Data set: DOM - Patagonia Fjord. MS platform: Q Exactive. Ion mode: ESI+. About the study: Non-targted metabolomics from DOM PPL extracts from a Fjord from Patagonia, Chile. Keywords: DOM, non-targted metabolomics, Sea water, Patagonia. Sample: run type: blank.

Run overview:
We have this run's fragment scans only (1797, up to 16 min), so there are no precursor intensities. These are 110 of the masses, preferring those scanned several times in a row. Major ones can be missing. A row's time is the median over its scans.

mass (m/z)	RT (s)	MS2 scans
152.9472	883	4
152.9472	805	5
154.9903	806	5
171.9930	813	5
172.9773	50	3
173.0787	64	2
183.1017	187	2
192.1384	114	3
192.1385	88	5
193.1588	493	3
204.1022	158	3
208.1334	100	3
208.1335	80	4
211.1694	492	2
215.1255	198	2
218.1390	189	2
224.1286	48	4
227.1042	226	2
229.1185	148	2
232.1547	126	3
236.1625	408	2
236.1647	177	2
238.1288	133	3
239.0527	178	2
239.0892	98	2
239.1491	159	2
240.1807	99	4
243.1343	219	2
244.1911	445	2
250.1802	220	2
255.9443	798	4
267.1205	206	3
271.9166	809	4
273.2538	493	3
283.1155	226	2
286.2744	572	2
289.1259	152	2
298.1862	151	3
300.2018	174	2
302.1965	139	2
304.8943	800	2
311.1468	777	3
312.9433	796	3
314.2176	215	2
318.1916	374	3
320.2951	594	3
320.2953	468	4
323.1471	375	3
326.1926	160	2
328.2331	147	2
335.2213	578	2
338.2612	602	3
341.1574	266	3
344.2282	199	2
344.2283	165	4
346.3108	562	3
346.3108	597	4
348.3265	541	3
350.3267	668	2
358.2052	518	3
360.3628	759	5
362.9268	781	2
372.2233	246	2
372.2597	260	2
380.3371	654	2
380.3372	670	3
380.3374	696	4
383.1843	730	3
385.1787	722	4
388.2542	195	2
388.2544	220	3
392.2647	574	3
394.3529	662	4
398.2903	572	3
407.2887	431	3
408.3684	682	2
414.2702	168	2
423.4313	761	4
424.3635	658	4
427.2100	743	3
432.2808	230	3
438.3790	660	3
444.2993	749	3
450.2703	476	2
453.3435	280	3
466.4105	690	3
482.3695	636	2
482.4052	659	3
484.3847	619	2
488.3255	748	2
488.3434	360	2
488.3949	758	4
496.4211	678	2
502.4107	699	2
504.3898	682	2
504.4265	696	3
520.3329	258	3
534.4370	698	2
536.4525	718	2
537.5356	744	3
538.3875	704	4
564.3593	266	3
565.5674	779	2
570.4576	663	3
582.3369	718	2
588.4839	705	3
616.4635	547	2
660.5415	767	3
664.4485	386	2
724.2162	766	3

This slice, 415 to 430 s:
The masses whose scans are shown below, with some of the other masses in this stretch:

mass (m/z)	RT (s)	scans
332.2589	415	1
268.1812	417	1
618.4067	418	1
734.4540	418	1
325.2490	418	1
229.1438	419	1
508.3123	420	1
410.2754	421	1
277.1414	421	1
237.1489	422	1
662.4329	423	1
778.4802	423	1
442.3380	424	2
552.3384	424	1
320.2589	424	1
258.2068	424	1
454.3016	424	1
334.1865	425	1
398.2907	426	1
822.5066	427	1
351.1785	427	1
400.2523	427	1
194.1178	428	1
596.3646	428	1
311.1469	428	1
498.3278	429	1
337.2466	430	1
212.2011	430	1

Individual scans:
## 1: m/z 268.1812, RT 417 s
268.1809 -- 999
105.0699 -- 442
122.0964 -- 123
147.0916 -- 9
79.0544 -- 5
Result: C17H22N3+; most likely C17H21N3 as [M+H]+. No structure assigned. Estimated probability 0.91. Likely class: Benzene and substituted derivatives.
Structure candidates for C17H21N3 [M+H]+, most likely first:
1,2-bis(2-phenylethyl)guanidine, NC(=NCCc1ccccc1)NCCc1ccccc1, p=0.15
something else, p=0.85
Assigned peaks:
m/z 105.0699 C8H9+
m/z 122.0964 C8H12N+
m/z 268.1809 C17H22N3+ (precursor)

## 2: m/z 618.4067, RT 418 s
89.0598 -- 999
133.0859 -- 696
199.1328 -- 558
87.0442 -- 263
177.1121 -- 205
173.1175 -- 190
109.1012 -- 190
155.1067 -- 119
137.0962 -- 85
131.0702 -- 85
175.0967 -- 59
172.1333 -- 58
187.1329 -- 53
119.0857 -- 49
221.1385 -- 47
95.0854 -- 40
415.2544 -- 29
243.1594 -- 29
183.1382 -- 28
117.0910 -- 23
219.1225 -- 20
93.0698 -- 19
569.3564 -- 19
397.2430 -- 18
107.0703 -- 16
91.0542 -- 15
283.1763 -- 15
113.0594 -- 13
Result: Ion formula probably C28H60NO13+. Estimated probability 0.51.
Assigned peaks:
m/z 87.0442 C4H7O2+
m/z 89.0598 C4H9O2+
m/z 95.0854 C7H11+
m/z 109.1012 C8H13+
m/z 119.0857 C9H11+
m/z 131.0702 C6H11O3+
m/z 133.0859 C6H13O3+
m/z 137.0962 C9H13O+
m/z 155.1067 C9H15O2+
m/z 172.1333 C9H18NO2+
m/z 173.1175 C9H17O3+
m/z 175.0967 C8H15O4+
m/z 177.1121 C8H17O4+
m/z 187.1329 C10H19O3+
m/z 199.1328 C11H19O3+
m/z 221.1385 C10H21O5+

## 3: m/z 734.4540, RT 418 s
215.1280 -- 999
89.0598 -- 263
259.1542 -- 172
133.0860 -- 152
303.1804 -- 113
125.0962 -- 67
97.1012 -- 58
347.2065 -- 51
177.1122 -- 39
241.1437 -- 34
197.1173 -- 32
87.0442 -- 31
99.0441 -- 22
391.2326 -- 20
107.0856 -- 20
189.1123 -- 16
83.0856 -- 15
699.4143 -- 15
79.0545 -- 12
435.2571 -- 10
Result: C33H68NO16+; most likely C33H64O16 as [M+NH4]+. No structure assigned. Estimated probability 0.87.
Assigned peaks:
m/z 89.0598 C4H9O2+
m/z 97.1012 C7H13+
m/z 125.0962 C8H13O+
m/z 133.0860 C6H13O3+
m/z 215.1280 C11H19O4+
m/z 259.1542 C13H23O5+
m/z 303.1804 C15H27O6+
m/z 347.2065 C17H31O7+

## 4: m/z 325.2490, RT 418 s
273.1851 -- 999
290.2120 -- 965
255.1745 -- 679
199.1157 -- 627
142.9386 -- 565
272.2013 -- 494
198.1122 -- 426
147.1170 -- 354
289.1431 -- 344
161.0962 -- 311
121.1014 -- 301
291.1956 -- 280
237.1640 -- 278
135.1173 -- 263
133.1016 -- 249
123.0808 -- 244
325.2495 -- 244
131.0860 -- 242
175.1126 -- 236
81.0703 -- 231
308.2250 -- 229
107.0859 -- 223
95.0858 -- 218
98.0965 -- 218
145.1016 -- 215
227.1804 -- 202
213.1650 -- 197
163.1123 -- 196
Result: Mass differences fit H2O + NH3 to 290.2120. Candidate ion formulas, none certain: C18H33N2O3+ 0.76. If right, neutral C18H32N2O3, [M+H]+. If C18H33N2O3+: peaks explained: 290.2120 C18H28NO2+, 272.2013 C18H26NO+, 227.1804 C17H23+, 198.1122 C10H16NO3+, 175.1126 C12H15O+, 163.1123 C11H15O+, 161.0962 C11H13O+, 147.1170 C11H15+, 145.1016 C11H13+, 135.1173 C10H15+, 133.1016 C10H13+, 131.0860 C10H11+, 123.0808 C8H11O+, 121.1014 C9H13+, 107.0859 C8H11+, 98.0965 C6H12N+, 95.0858 C7H11+, 81.0703 C6H9+. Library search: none.

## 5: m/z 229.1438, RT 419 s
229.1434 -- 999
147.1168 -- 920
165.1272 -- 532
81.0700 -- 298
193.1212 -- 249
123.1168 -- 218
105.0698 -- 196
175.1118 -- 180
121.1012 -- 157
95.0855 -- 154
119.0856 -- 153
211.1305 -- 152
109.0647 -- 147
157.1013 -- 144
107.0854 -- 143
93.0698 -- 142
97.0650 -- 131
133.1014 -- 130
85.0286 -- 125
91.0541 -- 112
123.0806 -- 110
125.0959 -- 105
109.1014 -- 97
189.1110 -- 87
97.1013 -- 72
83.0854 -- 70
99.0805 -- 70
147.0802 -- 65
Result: Tentatively the lipid FA 12:2;O2 (C12H20O4, [M+H]+). Estimated probability 0.53.
Assigned peaks:
m/z 81.0700 C6H9+
m/z 83.0854 C6H11+
m/z 85.0286 C4H5O2+
m/z 91.0541 C7H7+
m/z 93.0698 C7H9+
m/z 95.0855 C7H11+
m/z 97.0650 C6H9O+
m/z 97.1013 C7H13+
m/z 99.0805 C6H11O+
m/z 105.0698 C8H9+
m/z 107.0854 C8H11+
m/z 109.0647 C7H9O+
m/z 109.1014 C8H13+
m/z 119.0856 C9H11+
m/z 121.1012 C9H13+
m/z 123.0806 C8H11O+
m/z 123.1168 C9H15+
m/z 125.0959 C8H13O+
m/z 133.1014 C10H13+
m/z 147.0802 C10H11O+
m/z 147.1168 C11H15+
m/z 157.1013 C12H13+
m/z 165.1272 C11H17O+ (CH2O2 + H2O lost)
m/z 175.1118 C12H15O+ (3 H2O lost)
m/z 229.1434 C12H21O4+ (precursor)

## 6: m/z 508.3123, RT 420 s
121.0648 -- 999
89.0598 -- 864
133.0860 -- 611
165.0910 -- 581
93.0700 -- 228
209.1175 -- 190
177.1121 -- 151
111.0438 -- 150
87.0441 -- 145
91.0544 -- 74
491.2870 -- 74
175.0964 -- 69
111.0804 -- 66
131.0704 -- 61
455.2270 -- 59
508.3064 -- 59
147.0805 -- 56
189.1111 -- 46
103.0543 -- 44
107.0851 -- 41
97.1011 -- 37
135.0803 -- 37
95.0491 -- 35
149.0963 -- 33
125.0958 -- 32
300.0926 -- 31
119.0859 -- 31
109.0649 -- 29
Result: [M+NH4]+ of C24H42O10, probably OCCOCCOCCOCCOCCOCCOCCOCCOCCOc1ccccc1. Estimated probability 0.76. Likely class: Phenol ethers.
Structure candidates for C24H42O10 [M+NH4]+, most likely first:
OCCOCCOCCOCCOCCOCCOCCOCCOCCOc1ccccc1, p=0.76
something else, p=0.24
Assigned peaks:
m/z 87.0441 C4H7O2+
m/z 89.0598 C4H9O2+ (piece *CCOCCO)
m/z 91.0544 C7H7+
m/z 93.0700 C7H9+
m/z 103.0543 C8H7+
m/z 107.0851 C8H11+
m/z 111.0438 C6H7O2+
m/z 111.0804 C7H11O+
m/z 121.0648 C8H9O+ (piece *CCOc1ccccc1)
m/z 131.0704 C6H11O3+
m/z 133.0860 C6H13O3+ (piece *CCOCCOCCO)
m/z 147.0805 C10H11O+
m/z 165.0910 C10H13O2+ (piece *CCOCCOc1ccccc1)
m/z 175.0964 C8H15O4+
m/z 177.1121 C8H17O4+ (piece *CCOCCOCCOCCO)
m/z 209.1175 C12H17O3+ (piece *CCOCCOCCOc1ccccc1)
m/z 491.2870 C24H43O10+ (NH3 lost)
m/z 508.3064 C24H46NO10+ (precursor)

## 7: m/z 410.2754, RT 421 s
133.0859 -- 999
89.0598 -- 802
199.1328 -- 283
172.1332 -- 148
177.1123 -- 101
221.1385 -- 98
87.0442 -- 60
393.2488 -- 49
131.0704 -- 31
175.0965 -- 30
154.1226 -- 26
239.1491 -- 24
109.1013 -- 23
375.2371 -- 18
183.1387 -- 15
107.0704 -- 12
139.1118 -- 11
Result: Ion formula probably C19H40NO8+. Estimated probability 0.67.
Assigned peaks:
m/z 87.0442 C4H7O2+
m/z 89.0598 C4H9O2+
m/z 133.0859 C6H13O3+
m/z 172.1332 C9H18NO2+
m/z 177.1123 C8H17O4+
m/z 199.1328 C11H19O3+
m/z 221.1385 C10H21O5+
m/z 393.2488 C19H37O8+ (NH3 lost)

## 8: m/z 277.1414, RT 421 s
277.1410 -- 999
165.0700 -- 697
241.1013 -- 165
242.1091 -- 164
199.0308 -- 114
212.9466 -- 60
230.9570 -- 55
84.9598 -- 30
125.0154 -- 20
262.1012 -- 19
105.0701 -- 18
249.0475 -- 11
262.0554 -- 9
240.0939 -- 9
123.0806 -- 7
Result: Ion formula C14H22NaO4+; adduct and structure open. A better scan would help confirm this.

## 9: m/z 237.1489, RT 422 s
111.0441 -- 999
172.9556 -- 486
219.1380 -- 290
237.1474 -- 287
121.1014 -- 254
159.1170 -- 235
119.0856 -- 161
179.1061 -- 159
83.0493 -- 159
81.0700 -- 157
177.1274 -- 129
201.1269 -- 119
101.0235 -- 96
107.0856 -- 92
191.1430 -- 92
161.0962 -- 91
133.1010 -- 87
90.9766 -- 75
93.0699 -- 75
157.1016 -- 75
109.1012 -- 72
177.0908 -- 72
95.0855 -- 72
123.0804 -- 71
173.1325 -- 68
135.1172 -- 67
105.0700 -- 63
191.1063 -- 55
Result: C14H21O3+; most likely C14H20O3 as [M+H]+. No structure assigned. Estimated probability 0.88.
Assigned peaks:
m/z 81.0700 C6H9+
m/z 83.0493 C5H7O+
m/z 93.0699 C7H9+
m/z 95.0855 C7H11+
m/z 101.0235 C4H5O3+
m/z 105.0700 C8H9+
m/z 107.0856 C8H11+
m/z 109.1012 C8H13+
m/z 111.0441 C6H7O2+
m/z 119.0856 C9H11+
m/z 121.1014 C9H13+
m/z 123.0804 C8H11O+
m/z 133.1010 C10H13+
m/z 135.1172 C10H15+
m/z 157.1016 C12H13+
m/z 159.1170 C12H15+ (C2H6O3 lost)
m/z 161.0962 C11H13O+ (C3H8O2 lost)
m/z 173.1325 C13H17+ (CH2O2 + H2O lost)
m/z 177.0908 C11H13O2+ (C3H8O lost)
m/z 177.1274 C12H17O+ (C2H4O2 lost)
m/z 179.1061 C11H15O2+ (C3H6O lost)
m/z 191.1063 C12H15O2+ (C2H6O lost)
m/z 191.1430 C13H19O+ (CH2O2 lost)
m/z 201.1269 C14H17O+ (2 H2O lost)
m/z 219.1380 C14H19O2+ (H2O lost)
m/z 237.1474 C14H21O3+ (precursor)

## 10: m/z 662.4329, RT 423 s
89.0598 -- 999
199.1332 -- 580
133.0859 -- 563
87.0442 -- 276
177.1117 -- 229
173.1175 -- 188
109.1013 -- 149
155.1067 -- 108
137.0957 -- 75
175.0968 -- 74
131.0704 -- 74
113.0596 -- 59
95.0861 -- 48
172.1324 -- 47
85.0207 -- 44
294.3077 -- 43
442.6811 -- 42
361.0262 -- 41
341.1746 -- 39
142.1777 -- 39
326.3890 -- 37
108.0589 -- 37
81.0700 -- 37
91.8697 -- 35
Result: Ion formula probably C30H64NO14+. Estimated probability 0.51.
Assigned peaks:
m/z 87.0442 C4H7O2+
m/z 89.0598 C4H9O2+
m/z 95.0861 C7H11+
m/z 109.1013 C8H13+
m/z 113.0596 C6H9O2+
m/z 131.0704 C6H11O3+
m/z 133.0859 C6H13O3+
m/z 137.0957 C9H13O+
m/z 155.1067 C9H15O2+
m/z 172.1324 C9H18NO2+
m/z 173.1175 C9H17O3+
m/z 175.0968 C8H15O4+
m/z 177.1117 C8H17O4+
m/z 199.1332 C11H19O3+

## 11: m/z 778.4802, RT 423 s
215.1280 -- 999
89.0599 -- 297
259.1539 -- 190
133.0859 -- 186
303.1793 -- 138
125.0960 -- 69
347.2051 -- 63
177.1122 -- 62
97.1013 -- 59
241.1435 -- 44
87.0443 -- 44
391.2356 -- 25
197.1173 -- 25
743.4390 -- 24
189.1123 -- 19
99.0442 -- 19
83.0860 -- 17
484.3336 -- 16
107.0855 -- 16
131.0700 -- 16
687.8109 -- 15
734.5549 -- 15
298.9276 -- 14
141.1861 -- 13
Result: C35H72NO17+; most likely C35H68O17 as [M+NH4]+. No structure assigned. Estimated probability 0.99.
Structure candidates for C35H68O17 [M+NH4]+, most likely first:
O=C(O)CCCCCCCC(=O)OCCOCCOCCOCCOCCOCCOCCOCCOCCOCCOCCOCCOCCO (in silico), p=0.22
something else, p=0.78
Assigned peaks:
m/z 87.0443 C4H7O2+
m/z 89.0599 C4H9O2+
m/z 97.1013 C7H13+
m/z 125.0960 C8H13O+
m/z 133.0859 C6H13O3+
m/z 177.1122 C8H17O4+
m/z 215.1280 C11H19O4+
m/z 241.1435 C13H21O4+
m/z 259.1539 C13H23O5+
m/z 303.1793 C15H27O6+
m/z 347.2051 C17H31O7+

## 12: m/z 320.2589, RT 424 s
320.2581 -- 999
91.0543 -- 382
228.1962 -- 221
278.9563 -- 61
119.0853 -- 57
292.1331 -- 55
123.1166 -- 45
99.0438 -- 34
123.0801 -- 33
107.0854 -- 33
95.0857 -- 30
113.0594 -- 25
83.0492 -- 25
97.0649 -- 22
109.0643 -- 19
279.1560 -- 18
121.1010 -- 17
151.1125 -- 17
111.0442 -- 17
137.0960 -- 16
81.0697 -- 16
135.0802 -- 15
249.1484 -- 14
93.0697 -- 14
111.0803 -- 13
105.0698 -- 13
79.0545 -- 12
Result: C20H34NO2+; most likely C20H34NO2 as [M]+. No structure assigned. Estimated probability 0.90.
Structure candidates for C20H34NO2 [M]+, most likely first:
C[N+](C)(CCCCCCCCCCC(=O)O)Cc1ccccc1 (in silico), p=0.21
something else, p=0.79
Assigned peaks:
m/z 81.0697 C6H9+
m/z 83.0492 C5H7O+
m/z 91.0543 C7H7+
m/z 95.0857 C7H11+
m/z 97.0649 C6H9O+
m/z 99.0438 C5H7O2+
m/z 107.0854 C8H11+
m/z 109.0643 C7H9O+
m/z 111.0442 C6H7O2+
m/z 113.0594 C6H9O2+
m/z 119.0853 C9H11+
m/z 121.1010 C9H13+
m/z 123.0801 C8H11O+
m/z 123.1166 C9H15+
m/z 137.0960 C9H13O+
m/z 151.1125 C10H15O+
m/z 228.1962 C13H26NO2+ (C7H8 lost)
m/z 320.2581 C20H34NO2+ (precursor)

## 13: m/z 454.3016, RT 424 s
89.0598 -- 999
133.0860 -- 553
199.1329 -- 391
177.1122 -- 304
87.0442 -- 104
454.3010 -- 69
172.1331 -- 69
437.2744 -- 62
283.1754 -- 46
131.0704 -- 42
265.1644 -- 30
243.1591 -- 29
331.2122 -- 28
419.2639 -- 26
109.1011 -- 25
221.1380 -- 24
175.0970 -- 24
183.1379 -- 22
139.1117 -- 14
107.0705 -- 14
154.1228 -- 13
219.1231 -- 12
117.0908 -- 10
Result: Ion formula C21H44NO9+; adduct and structure open. Estimated probability 0.97.
Assigned peaks:
m/z 87.0442 C4H7O2+
m/z 89.0598 C4H9O2+
m/z 131.0704 C6H11O3+
m/z 133.0860 C6H13O3+
m/z 172.1331 C9H18NO2+
m/z 177.1122 C8H17O4+
m/z 199.1329 C11H19O3+
m/z 283.1754 C12H27O7+
m/z 437.2744 C21H41O9+ (NH3 lost)
m/z 454.3010 C21H44NO9+ (precursor)

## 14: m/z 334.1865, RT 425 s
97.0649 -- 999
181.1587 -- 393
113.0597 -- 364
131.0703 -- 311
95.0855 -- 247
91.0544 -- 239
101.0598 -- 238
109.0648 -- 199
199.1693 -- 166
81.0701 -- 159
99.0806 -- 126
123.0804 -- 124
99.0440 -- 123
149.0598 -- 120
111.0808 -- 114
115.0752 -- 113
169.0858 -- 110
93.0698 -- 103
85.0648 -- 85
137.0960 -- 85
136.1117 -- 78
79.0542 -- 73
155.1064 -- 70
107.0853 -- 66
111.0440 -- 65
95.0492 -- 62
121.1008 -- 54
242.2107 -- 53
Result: C15H28NO7+; most likely C15H24O7 as [M+NH4]+. No structure assigned. Estimated probability 0.86.
Structure candidates for C15H24O7 [M+NH4]+, most likely first:
CC1(C)OCC(C2OC(C)(C)OC2C2OC(C)(C)OC2=O)O1, p=0.11
something else, p=0.89
Assigned peaks:
m/z 79.0542 C6H7+
m/z 81.0701 C6H9+
m/z 85.0648 C5H9O+
m/z 91.0544 C7H7+
m/z 93.0698 C7H9+
m/z 95.0492 C6H7O+
m/z 95.0855 C7H11+
m/z 97.0649 C6H9O+
m/z 99.0440 C5H7O2+
m/z 99.0806 C6H11O+
m/z 101.0598 C5H9O2+
m/z 107.0853 C8H11+
m/z 109.0648 C7H9O+
m/z 111.0440 C6H7O2+
m/z 111.0808 C7H11O+
m/z 113.0597 C6H9O2+
m/z 115.0752 C6H11O2+
m/z 121.1008 C9H13+
m/z 123.0804 C8H11O+
m/z 131.0703 C6H11O3+
m/z 137.0960 C9H13O+
m/z 149.0598 C9H9O2+
m/z 155.1064 C9H15O2+
m/z 169.0858 C9H13O3+
m/z 181.1587 C12H21O+
m/z 199.1693 C12H23O2+

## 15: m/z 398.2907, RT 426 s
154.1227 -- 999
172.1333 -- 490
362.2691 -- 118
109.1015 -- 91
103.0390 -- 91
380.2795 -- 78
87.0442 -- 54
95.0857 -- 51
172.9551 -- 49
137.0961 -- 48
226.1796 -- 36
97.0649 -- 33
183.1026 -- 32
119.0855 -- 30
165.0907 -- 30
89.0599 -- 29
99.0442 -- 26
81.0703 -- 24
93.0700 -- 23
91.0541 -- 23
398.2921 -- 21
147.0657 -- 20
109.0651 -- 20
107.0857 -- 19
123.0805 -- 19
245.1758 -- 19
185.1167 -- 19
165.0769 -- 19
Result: C22H40NO5+; most likely C22H39NO5 as [M+H]+. No structure assigned. Estimated probability 0.97.
Structure candidates for C22H39NO5 [M+H]+, most likely first:
O=C(O)CCCCCCCCCCCC(=O)NCC1(CC(=O)O)CCCCC1 (in silico), p=0.10
something else, p=0.90
Assigned peaks:
m/z 87.0442 C4H7O2+
m/z 95.0857 C7H11+
m/z 103.0390 C4H7O3+
m/z 109.1015 C8H13+
m/z 137.0961 C9H13O+
m/z 154.1227 C9H16NO+
m/z 172.1333 C9H18NO2+
m/z 362.2691 C22H36NO3+ (2 H2O lost)
m/z 380.2795 C22H38NO4+ (H2O lost)
m/z 398.2921 C22H40NO5+ (precursor)

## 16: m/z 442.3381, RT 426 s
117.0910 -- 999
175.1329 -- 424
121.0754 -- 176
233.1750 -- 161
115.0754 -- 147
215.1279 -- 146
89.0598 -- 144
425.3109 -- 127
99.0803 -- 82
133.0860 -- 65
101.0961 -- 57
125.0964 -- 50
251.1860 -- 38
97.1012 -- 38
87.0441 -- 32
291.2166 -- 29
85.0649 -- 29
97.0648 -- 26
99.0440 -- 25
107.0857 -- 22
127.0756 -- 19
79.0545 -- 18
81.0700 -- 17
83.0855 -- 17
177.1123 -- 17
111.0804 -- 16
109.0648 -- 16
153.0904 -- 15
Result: [M+NH4]+ of C21H44O8, probably PPG (7), CC(O)COC(C)COC(C)COC(C)COC(C)COC(C)COC(C)CO. Estimated probability 0.73. Likely class: Organooxygen compounds.
Structure candidates for C21H44O8 [M+NH4]+, most likely first:
PPG (7), CC(O)COC(C)COC(C)COC(C)COC(C)COC(C)COC(C)CO, p=0.73
CC(O)COCC(C)OCC(C)OCC(C)OCC(C)OCC(C)OCC(C)O, p=0.04
something else, p=0.23
Assigned peaks:
m/z 89.0598 C4H9O2+ (piece *COC(C)CO)
m/z 99.0803 C6H11O+
m/z 101.0961 C6H13O+
m/z 115.0754 C6H11O2+
m/z 117.0910 C6H13O2+
m/z 125.0964 C8H13O+
m/z 133.0860 C6H13O3+
m/z 175.1329 C9H19O3+
m/z 215.1279 C11H19O4+
m/z 233.1750 C12H25O4+
m/z 425.3109 C21H45O8+ (NH3 lost)

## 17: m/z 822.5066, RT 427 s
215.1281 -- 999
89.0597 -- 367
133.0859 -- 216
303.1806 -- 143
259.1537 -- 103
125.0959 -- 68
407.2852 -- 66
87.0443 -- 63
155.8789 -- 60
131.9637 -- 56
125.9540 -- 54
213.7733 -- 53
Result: C37H76NO18+; most likely C37H72O18 as [M+NH4]+. No structure assigned. Estimated probability 0.93.
Structure candidates for C37H72O18 [M+NH4]+, most likely first:
O=C(O)CCCCCCCC(=O)OCCOCCOCCOCCOCCOCCOCCOCCOCCOCCOCCOCCOCCOCCO (in silico), p=0.17
something else, p=0.83
Assigned peaks:
m/z 87.0443 C4H7O2+
m/z 89.0597 C4H9O2+
m/z 125.0959 C8H13O+
m/z 133.0859 C6H13O3+
m/z 215.1281 C11H19O4+
m/z 259.1537 C13H23O5+
m/z 303.1806 C15H27O6+

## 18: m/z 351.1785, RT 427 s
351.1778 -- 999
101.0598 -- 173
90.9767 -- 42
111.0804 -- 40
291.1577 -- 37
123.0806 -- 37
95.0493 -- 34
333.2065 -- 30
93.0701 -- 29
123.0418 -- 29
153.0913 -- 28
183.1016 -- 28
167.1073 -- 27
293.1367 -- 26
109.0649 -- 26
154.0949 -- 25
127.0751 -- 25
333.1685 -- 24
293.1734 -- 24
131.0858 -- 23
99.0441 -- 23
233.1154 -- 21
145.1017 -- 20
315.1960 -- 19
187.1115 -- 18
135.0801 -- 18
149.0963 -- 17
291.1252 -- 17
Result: Ion formula probably C17H28NaO6+. Estimated probability 0.58.
Assigned peaks:
m/z 93.0701 C7H9+
m/z 95.0493 C6H7O+
m/z 99.0441 C5H7O2+
m/z 101.0598 C5H9O2+
m/z 109.0649 C7H9O+
m/z 111.0804 C7H11O+
m/z 123.0418 C5H8NaO2+
m/z 123.0806 C8H11O+
m/z 127.0751 C7H11O2+
m/z 131.0858 C10H11+
m/z 135.0801 C9H11O+
m/z 145.1017 C11H13+
m/z 149.0963 C10H13O+
m/z 153.0913 C9H13O2+
m/z 167.1073 C10H15O2+
m/z 183.1016 C10H15O3+
m/z 187.1115 C13H15O+
m/z 233.1154 C12H18NaO3+
m/z 291.1577 C15H24NaO4+ (C2H4O2 lost)
m/z 293.1367 C14H22NaO5+ (C3H6O lost)
m/z 293.1734 C15H26NaO4+ (C2H2O2 lost)
m/z 333.1685 C17H26NaO5+ (H2O lost)
m/z 351.1778 C17H28NaO6+ (precursor)

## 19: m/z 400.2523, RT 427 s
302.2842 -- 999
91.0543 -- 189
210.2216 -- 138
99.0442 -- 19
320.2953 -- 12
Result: Ion formula probably C21H38NO4S+. Estimated probability 0.51.
Assigned peaks:
m/z 91.0543 C7H7+
m/z 210.2216 C14H28N+
m/z 302.2842 C21H36N+ (H2O4S lost)

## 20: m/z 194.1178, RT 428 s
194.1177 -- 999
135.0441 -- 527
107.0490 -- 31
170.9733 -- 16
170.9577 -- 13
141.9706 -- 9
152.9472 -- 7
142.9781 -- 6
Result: Ion formula C11H16NO2+; adduct and structure open. Estimated probability 0.99.
Assigned peaks:
m/z 107.0490 C7H7O+ (C4H9NO lost)
m/z 135.0441 C8H7O2+ (C3H9N lost)
m/z 194.1177 C11H16NO2+ (precursor)

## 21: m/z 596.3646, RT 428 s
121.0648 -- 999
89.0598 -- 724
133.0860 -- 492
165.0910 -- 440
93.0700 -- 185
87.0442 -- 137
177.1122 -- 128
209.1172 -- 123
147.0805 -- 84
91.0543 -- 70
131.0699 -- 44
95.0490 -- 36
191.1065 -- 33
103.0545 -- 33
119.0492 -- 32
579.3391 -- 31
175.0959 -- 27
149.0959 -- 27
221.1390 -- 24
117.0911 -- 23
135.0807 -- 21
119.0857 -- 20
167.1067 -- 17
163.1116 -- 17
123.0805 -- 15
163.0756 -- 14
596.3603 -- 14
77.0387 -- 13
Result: [M+NH4]+ of C28H50O12, probably OCCOCCOCCOCCOCCOCCOCCOCCOCCOCCOCCOc1ccccc1. Estimated probability 0.77. Likely class: Phenol ethers.
Structure candidates for C28H50O12 [M+NH4]+, most likely first:
OCCOCCOCCOCCOCCOCCOCCOCCOCCOCCOCCOc1ccccc1, p=0.77
something else, p=0.23
Assigned peaks:
m/z 87.0442 C4H7O2+
m/z 89.0598 C4H9O2+ (piece *CCOCCO)
m/z 91.0543 C7H7+
m/z 93.0700 C7H9+
m/z 121.0648 C8H9O+ (piece *CCOc1ccccc1)
m/z 131.0699 C6H11O3+
m/z 133.0860 C6H13O3+ (piece *CCOCCOCCO)
m/z 147.0805 C10H11O+
m/z 165.0910 C10H13O2+ (piece *CCOCCOc1ccccc1)
m/z 177.1122 C8H17O4+ (piece *CCOCCOCCOCCO)
m/z 209.1172 C12H17O3+ (piece *CCOCCOCCOc1ccccc1)
m/z 596.3603 C28H54NO12+ (precursor)

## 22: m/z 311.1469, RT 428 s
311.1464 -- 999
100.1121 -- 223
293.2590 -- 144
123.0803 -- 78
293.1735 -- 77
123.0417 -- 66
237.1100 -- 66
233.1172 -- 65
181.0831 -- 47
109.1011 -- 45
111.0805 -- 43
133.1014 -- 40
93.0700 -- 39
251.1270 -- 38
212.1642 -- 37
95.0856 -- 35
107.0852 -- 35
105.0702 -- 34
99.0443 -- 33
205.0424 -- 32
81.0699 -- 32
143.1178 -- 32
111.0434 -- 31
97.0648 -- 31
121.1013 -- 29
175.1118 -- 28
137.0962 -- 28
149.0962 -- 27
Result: Ion formula probably C14H24NaO6+. This ion alone may not settle the call. Estimated probability 0.67.
Assigned peaks:
m/z 81.0699 C6H9+
m/z 93.0700 C7H9+
m/z 95.0856 C7H11+
m/z 97.0648 C6H9O+
m/z 99.0443 C5H7O2+
m/z 105.0702 C8H9+
m/z 107.0852 C8H11+
m/z 109.1011 C8H13+
m/z 111.0434 C6H7O2+
m/z 111.0805 C7H11O+
m/z 121.1013 C9H13+
m/z 123.0417 C5H8NaO2+
m/z 123.0803 C8H11O+
m/z 133.1014 C10H13+
m/z 137.0962 C9H13O+
m/z 149.0962 C10H13O+
m/z 175.1118 C12H15O+
m/z 181.0831 C8H14NaO3+
m/z 233.1172 C14H17O3+
m/z 237.1100 C11H18NaO4+ (C3H6O2 lost)
m/z 251.1270 C14H19O4+
m/z 311.1464 C14H24NaO6+ (precursor)

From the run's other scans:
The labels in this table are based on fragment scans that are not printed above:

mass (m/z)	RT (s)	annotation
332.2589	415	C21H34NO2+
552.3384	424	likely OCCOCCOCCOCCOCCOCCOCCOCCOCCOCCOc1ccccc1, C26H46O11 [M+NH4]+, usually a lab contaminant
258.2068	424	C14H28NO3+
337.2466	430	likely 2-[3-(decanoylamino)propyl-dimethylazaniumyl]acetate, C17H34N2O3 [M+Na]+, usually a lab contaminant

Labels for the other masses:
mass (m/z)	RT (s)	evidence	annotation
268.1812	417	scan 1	probably C17H21N3 [M+H]+
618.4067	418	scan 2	tentatively C28H60NO13+, in a PEG-type series, so probably a contaminant
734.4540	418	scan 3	probably C33H64O16 [M+NH4]+, in a PEG-type series, so probably a contaminant
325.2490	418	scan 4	unknown
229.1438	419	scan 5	tentatively FA 12:2;O2, C12H20O4 [M+H]+
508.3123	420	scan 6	likely OCCOCCOCCOCCOCCOCCOCCOCCOCCOc1ccccc1, C24H42O10 [M+NH4]+, usually a lab contaminant
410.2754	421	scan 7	tentatively C19H40NO8+, in a PEG-type series, so probably a contaminant
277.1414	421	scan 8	probably C14H22NaO4+
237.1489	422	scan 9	probably C14H20O3 [M+H]+
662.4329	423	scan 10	tentatively C30H64NO14+, in a PEG-type series, so probably a contaminant
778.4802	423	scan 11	probably C35H68O17 [M+NH4]+, in a PEG-type series, so probably a contaminant
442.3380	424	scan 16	likely PPG (7), C21H44O8 [M+NH4]+, usually a lab contaminant
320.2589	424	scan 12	probably C20H34NO2 [M]+
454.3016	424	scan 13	C21H44NO9+, in a PEG-type series, so probably a contaminant
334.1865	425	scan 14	probably C15H24O7 [M+NH4]+
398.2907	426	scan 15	probably C22H39NO5 [M+H]+
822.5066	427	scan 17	probably C37H72O18 [M+NH4]+, in a PEG-type series, so probably a contaminant
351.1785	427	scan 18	tentatively C17H28NaO6+
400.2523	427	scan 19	tentatively C21H38NO4S+
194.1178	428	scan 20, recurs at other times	C11H16NO2+ (perhaps background, or a peak's tail)
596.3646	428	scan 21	likely OCCOCCOCCOCCOCCOCCOCCOCCOCCOCCOCCOc1ccccc1, C28H50O12 [M+NH4]+, usually a lab contaminant
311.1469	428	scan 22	tentatively C14H24NaO6+
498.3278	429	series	probably a PEG-type polymer or detergent, one of a series with steps of C2H4O
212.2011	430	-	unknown